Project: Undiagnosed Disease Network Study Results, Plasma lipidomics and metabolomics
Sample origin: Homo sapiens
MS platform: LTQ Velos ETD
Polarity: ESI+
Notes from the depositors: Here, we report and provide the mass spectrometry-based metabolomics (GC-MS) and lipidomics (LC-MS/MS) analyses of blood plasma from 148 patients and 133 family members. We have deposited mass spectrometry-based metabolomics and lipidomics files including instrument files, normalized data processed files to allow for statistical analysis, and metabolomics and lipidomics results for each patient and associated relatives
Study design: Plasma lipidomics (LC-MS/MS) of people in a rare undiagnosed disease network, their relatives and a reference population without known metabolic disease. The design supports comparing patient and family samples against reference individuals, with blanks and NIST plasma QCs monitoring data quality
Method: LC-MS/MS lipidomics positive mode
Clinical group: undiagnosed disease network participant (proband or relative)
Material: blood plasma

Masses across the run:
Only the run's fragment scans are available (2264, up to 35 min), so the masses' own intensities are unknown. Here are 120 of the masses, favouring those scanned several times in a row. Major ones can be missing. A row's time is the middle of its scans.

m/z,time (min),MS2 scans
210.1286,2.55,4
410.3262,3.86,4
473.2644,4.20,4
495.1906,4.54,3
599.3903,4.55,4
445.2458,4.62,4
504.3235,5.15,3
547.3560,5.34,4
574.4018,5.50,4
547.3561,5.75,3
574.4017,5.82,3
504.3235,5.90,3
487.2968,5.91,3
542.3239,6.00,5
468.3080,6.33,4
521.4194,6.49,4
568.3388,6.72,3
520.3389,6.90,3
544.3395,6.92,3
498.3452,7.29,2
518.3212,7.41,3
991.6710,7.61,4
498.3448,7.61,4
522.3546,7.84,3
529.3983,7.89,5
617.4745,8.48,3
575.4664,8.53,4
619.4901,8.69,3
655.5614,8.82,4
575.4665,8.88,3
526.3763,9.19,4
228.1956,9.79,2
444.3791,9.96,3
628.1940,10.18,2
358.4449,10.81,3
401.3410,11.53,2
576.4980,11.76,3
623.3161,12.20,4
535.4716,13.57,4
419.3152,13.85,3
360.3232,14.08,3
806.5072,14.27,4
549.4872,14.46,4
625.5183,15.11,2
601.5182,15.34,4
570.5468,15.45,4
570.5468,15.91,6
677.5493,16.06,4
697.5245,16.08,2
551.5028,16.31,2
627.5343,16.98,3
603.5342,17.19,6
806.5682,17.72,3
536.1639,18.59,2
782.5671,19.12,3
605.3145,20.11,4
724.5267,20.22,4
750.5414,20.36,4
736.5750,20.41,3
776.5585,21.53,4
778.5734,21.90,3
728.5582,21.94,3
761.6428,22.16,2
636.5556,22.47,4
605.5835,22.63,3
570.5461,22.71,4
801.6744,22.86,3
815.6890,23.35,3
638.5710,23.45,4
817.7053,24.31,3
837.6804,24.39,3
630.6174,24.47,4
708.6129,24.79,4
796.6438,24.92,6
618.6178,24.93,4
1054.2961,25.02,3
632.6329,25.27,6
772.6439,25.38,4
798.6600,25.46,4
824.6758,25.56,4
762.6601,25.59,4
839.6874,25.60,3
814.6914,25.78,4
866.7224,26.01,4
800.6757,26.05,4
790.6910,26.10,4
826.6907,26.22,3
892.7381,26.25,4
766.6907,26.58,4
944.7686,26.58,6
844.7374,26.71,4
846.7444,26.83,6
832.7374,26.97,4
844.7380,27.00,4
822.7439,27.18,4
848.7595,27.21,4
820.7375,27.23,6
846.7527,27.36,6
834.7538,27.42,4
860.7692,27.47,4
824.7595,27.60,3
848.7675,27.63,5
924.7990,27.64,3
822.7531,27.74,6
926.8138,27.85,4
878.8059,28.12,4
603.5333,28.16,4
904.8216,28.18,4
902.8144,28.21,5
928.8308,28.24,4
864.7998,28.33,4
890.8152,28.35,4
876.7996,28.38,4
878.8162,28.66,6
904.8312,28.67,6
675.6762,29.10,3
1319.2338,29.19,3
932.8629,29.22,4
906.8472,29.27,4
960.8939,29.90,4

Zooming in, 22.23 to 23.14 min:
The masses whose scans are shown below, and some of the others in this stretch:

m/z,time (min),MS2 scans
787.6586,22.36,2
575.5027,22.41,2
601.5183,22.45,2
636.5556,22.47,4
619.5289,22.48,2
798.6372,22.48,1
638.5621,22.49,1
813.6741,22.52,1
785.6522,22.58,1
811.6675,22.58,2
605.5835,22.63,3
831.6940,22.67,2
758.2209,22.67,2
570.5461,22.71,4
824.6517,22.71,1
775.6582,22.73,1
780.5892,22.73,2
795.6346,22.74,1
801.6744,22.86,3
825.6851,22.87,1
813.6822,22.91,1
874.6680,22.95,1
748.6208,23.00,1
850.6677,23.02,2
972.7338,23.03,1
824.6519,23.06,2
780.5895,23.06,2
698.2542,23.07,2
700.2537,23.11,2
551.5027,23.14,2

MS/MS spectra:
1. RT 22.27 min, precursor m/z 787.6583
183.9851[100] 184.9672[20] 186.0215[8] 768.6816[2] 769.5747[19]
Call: Tentative composition C45H90N2O6P+. What was isolated is the M+2 isotope of that ion.

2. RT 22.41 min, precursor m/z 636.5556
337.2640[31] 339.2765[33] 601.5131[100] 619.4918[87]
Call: Tentative composition C39H74NO5+.

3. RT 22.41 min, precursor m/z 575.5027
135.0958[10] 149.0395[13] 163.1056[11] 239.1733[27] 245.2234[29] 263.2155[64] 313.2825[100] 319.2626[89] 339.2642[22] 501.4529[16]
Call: Tentative composition C37H67O4+. Much of the strong signal is not assigned to this ion.

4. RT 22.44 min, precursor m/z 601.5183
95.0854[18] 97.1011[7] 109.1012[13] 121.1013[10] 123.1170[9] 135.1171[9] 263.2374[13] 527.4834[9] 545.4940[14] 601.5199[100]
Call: Tentative composition C39H69O4+.
Annotated peaks:
- m/z 95.0854 C7H11+
- m/z 97.1011 C7H13+
- m/z 109.1012 C8H13+
- m/z 121.1013 C9H13+
- m/z 123.1170 C9H15+
- m/z 135.1171 C10H15+
- m/z 263.2374 C18H31O+
- m/z 527.4834 C36H63O2+
- m/z 545.4940 C36H65O3+
- m/z 601.5199 C39H69O4+ (precursor)

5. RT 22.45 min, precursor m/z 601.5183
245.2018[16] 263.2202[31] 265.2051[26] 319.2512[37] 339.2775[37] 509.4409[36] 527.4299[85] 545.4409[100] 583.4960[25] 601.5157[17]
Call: Tentative composition C39H69O4+. A better scan would help confirm this. Much of the strong signal is not assigned to this ion.

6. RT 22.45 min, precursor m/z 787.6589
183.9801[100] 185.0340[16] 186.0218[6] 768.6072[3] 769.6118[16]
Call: Tentative composition C45H90N2O6P+. What was isolated is the M+2 isotope of that ion.

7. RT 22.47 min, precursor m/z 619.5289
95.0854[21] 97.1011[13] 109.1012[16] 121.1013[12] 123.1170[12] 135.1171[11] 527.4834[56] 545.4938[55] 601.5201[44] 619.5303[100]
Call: Ion C39H71O5+, likely [M+H]+ of C39H70O5; structure open.
Annotated peaks:
- m/z 95.0854 C7H11+
- m/z 97.1011 C7H13+
- m/z 109.1012 C8H13+
- m/z 121.1013 C9H13+
- m/z 123.1170 C9H15+
- m/z 135.1171 C10H15+
- m/z 527.4834 C36H63O2+
- m/z 545.4938 C36H65O3+
- m/z 601.5201 C39H69O4+
- m/z 619.5303 C39H71O5+ (precursor)

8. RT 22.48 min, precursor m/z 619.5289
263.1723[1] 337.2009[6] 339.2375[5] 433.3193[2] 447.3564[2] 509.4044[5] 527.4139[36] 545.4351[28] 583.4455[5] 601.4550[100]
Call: Ion formula C39H71O5+; adduct and structure open. A better scan would help confirm this. Much of the strong signal is not assigned to this ion.

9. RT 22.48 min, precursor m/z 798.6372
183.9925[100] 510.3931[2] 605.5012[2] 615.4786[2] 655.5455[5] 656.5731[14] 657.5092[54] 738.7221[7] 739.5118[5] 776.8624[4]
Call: Probably PC O-38:3, C46H88NO7P, as [M+H]+. A better scan would help confirm this.
Annotated peaks:
- m/z 183.9925 C7H5O4P+•
- m/z 656.5731 C39H79NO4P+

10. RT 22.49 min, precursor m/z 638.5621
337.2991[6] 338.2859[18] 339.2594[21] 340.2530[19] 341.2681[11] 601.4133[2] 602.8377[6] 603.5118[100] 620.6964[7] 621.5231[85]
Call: Tentative composition C39H74NO5+. What was isolated is the M+2 isotope of that ion.

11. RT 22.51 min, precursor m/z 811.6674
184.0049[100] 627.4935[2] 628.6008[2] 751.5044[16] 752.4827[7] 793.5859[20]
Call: Tentative composition C47H92N2O6P+. A better scan would help confirm this.

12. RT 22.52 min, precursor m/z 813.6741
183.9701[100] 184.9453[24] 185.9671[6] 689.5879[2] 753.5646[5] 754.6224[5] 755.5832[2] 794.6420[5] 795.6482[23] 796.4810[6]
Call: Tentative composition C47H92N2O6P+. What was isolated is the M+2 isotope of that ion.

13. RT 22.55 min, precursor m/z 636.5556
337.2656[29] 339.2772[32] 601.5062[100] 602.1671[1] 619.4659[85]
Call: Comes out with scan 7, and the two masses fit one molecule, C39H70O5, as [M+H]+ there and [M+NH4]+ here. So this ion is probably C39H74NO5+.

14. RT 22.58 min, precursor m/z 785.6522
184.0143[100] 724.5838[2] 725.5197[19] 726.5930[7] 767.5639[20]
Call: Tentative composition C45H90N2O6P+.

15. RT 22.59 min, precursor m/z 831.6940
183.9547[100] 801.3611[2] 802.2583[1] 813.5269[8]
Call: Tentative composition C47H96N2O7P+. A better scan would help confirm this.

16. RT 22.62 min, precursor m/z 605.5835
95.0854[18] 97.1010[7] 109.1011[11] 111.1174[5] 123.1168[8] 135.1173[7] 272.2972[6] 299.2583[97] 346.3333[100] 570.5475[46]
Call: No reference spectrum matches. No formula scored well. Neutral losses: H2O + NH3 to 570.5475. Fragments with one fitting formula: 135.1173 C10H15+, 123.1168 C9H15+, 111.1174 C8H15+, 109.1011 C8H13+, 97.1010 C7H13+, 95.0854 C7H11+.

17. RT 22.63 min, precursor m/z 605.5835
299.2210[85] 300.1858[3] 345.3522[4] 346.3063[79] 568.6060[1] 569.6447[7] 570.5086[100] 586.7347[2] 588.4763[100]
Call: Likely inorganic or metal-containing ion. A better scan would help confirm this.

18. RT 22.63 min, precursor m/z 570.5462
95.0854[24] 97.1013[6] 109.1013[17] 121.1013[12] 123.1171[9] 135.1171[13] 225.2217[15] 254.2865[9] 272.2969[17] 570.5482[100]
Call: Tentative composition C35H72NO4+. A better scan would help confirm this.
Annotated peaks:
- m/z 95.0854 C7H11+
- m/z 97.1013 C7H13+
- m/z 109.1013 C8H13+
- m/z 121.1013 C9H13+
- m/z 123.1171 C9H15+
- m/z 135.1171 C10H15+
- m/z 225.2217 C15H29O+
- m/z 570.5482 C35H72NO4+ (precursor)

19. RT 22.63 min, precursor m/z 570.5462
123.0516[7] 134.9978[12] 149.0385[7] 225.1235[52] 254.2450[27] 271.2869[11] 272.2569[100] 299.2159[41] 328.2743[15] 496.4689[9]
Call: Tentative composition C35H72NO4+. A better scan would help confirm this. Much of the strong signal is not assigned to this ion.

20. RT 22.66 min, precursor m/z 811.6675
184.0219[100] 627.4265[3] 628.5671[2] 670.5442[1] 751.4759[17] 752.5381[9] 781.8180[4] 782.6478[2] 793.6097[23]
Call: Tentative composition C47H92N2O6P+. A better scan would help confirm this. Much of the strong signal is not assigned to this ion.

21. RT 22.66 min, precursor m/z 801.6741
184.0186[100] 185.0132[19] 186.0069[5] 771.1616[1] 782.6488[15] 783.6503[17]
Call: Tentative composition C46H92N2O6P+. What was isolated is the M+2 isotope of that ion.

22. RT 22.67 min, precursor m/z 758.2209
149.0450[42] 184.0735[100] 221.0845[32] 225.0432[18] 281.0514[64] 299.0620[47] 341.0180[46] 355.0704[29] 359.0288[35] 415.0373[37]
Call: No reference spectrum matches. No formula scored well. Fragments with one fitting formula: 149.0450 C5H9O5+.

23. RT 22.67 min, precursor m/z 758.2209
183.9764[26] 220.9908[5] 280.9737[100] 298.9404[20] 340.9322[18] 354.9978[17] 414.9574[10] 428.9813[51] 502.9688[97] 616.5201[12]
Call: Likely siloxane background ion. A better scan would help confirm this.

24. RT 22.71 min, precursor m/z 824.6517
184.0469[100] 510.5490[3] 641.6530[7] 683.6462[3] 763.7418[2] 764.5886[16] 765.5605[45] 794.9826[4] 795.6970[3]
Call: Tentative composition C48H91NO7P+. A better scan would help confirm this.

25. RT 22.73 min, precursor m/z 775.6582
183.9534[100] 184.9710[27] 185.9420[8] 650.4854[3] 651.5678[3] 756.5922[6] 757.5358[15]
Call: Tentative composition C44H90N2O6P+. What was isolated is the M+2 isotope of that ion.

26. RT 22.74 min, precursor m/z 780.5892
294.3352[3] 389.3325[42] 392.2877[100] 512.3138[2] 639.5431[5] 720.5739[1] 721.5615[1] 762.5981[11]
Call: Tentative composition C45H83NO7P+.

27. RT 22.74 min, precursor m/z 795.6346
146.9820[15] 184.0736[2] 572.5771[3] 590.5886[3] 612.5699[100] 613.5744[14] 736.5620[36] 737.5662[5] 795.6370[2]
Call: Ion C44H89N2NaO6P+, likely [M+Na]+ of C44H89N2O6P; structure open. Class: Sphingolipids.
Annotated peaks:
- m/z 146.9820 C2H5NaO4P+
- m/z 736.5620 C41H80NNaO6P+
- m/z 795.6370 C44H89N2NaO6P+ (precursor)

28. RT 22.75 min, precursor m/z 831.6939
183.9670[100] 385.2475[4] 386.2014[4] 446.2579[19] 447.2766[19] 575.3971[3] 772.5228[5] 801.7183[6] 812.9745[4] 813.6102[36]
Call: Tentative composition C47H96N2O7P+. A better scan would help confirm this.

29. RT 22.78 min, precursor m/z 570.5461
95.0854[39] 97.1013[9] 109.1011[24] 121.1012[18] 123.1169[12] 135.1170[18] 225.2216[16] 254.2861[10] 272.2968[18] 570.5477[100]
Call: Tentative composition C35H72NO4+. A better scan would help confirm this.
Annotated peaks:
- m/z 95.0854 C7H11+
- m/z 97.1013 C7H13+
- m/z 109.1011 C8H13+
- m/z 121.1012 C9H13+
- m/z 123.1169 C9H15+
- m/z 135.1170 C10H15+
- m/z 225.2216 C15H29O+
- m/z 570.5477 C35H72NO4+ (precursor)

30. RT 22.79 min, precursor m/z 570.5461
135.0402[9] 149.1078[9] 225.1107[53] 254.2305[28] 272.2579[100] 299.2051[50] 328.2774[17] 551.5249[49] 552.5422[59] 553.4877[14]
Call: Tentative composition C35H72NO4+. A better scan would help confirm this.

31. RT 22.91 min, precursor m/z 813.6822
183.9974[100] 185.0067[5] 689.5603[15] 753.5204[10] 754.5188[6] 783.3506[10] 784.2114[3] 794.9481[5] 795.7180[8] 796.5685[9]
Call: Tentative composition C47H94N2O6P+. A better scan would help confirm this. Much of the strong signal is not assigned to this ion.

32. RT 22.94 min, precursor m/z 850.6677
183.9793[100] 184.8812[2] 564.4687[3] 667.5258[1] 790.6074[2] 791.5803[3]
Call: Tentatively the lipid PC 42:3 (C50H94NO8P, [M+H-H2O]+).

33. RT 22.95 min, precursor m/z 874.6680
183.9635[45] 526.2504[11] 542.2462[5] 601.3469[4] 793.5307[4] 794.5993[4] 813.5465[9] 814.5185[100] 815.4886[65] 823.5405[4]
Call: Tentative composition C52H93NO7P+. A better scan would help confirm this. Much of the strong signal is not assigned to this ion.

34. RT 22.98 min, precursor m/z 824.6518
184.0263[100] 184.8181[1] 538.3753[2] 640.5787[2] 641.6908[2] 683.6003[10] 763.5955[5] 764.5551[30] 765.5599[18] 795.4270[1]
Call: Tentative composition C48H91NO7P+. A better scan would help confirm this. Much of the strong signal is not assigned to this ion.

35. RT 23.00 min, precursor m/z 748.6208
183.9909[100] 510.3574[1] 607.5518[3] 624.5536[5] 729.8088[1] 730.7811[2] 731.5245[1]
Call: Tentative composition C42H87NO7P+. A better scan would help confirm this.

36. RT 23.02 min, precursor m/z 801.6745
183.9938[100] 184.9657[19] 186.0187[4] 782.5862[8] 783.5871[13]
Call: Tentative composition C46H92N2O6P+. What was isolated is the M+2 isotope of that ion.

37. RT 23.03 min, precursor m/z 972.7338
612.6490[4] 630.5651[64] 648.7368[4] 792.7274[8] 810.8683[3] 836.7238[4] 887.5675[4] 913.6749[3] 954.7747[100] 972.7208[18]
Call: Tentative composition C54H102NO13+. A better scan would help confirm this. Much of the strong signal is not assigned to this ion.

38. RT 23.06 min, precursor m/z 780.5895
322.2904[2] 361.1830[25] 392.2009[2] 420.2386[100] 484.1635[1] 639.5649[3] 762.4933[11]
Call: Ion formula C45H83NO7P+; adduct and structure open. A better scan would help confirm this.

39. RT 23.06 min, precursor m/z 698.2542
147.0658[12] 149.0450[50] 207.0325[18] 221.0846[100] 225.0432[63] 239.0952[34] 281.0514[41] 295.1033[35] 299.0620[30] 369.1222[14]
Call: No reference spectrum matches. No formula scored well. Fragments with one fitting formula: 149.0450 C5H9O5+, 147.0658 C6H11O4+.

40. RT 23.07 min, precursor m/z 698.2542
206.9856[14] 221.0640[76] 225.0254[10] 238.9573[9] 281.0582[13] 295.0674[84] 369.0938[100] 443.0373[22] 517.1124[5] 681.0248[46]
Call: Likely siloxane background ion. A better scan would help confirm this.

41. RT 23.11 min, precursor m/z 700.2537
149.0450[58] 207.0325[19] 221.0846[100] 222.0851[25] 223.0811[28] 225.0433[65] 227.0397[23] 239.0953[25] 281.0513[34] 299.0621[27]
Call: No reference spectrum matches. No formula scored well. Fragments with one fitting formula: 149.0450 C5H9O5+.

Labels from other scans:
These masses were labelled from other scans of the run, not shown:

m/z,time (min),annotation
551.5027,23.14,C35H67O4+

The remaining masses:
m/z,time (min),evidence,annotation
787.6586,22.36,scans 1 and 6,perhaps an isotope peak of C45H90N2O6P+
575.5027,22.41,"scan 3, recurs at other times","tentatively C37H67O4+ (the spectrum may be mixed) (perhaps background, or a peak's tail)"
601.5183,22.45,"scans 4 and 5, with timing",probably [M+H-H2O]+ of the molecule that gives 619.5289 (C39H70O5)
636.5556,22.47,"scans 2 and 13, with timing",probably [M+NH4]+ of the molecule that gives 619.5289 (C39H70O5)
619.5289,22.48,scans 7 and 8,probably C39H70O5 [M+H]+
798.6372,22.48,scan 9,"likely PC O-38:3, C46H88NO7P [M+H]+"
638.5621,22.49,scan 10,perhaps an isotope peak of C39H74NO5+
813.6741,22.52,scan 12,perhaps an isotope peak of C47H92N2O6P+
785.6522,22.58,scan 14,tentatively C45H90N2O6P+
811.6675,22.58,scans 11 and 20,tentatively C47H92N2O6P+
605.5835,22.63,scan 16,unassigned
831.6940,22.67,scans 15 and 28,tentatively C47H96N2O7P+
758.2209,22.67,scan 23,probably a siloxane background ion
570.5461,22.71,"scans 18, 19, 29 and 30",tentatively C35H72NO4+
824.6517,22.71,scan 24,tentatively C48H91NO7P+
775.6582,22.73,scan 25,perhaps an isotope peak of C44H90N2O6P+
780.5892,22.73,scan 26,tentatively C45H83NO7P+
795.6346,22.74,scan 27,probably C44H89N2O6P [M+Na]+
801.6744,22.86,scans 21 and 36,perhaps an isotope peak of C46H92N2O6P+
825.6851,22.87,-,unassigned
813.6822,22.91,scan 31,tentatively C47H94N2O6P+ (the spectrum may be mixed)
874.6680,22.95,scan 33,tentatively C52H93NO7P+ (the spectrum may be mixed)
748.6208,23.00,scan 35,tentatively C42H87NO7P+
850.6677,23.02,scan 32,"tentatively PC 42:3, C50H94NO8P [M+H-H2O]+"
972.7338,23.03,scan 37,tentatively C54H102NO13+ (the spectrum may be mixed)
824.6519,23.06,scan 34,tentatively C48H91NO7P+ (the spectrum may be mixed)
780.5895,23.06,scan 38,probably C45H83NO7P+
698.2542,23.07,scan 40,probably a siloxane background ion
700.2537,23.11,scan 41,unassigned

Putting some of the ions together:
- At 22.48 min, 3 masses probably come from one molecule, C39H70O5: 619.5289 [M+H]+, 636.5556 [M+NH4]+ and 601.5183 [M+H-H2O]+.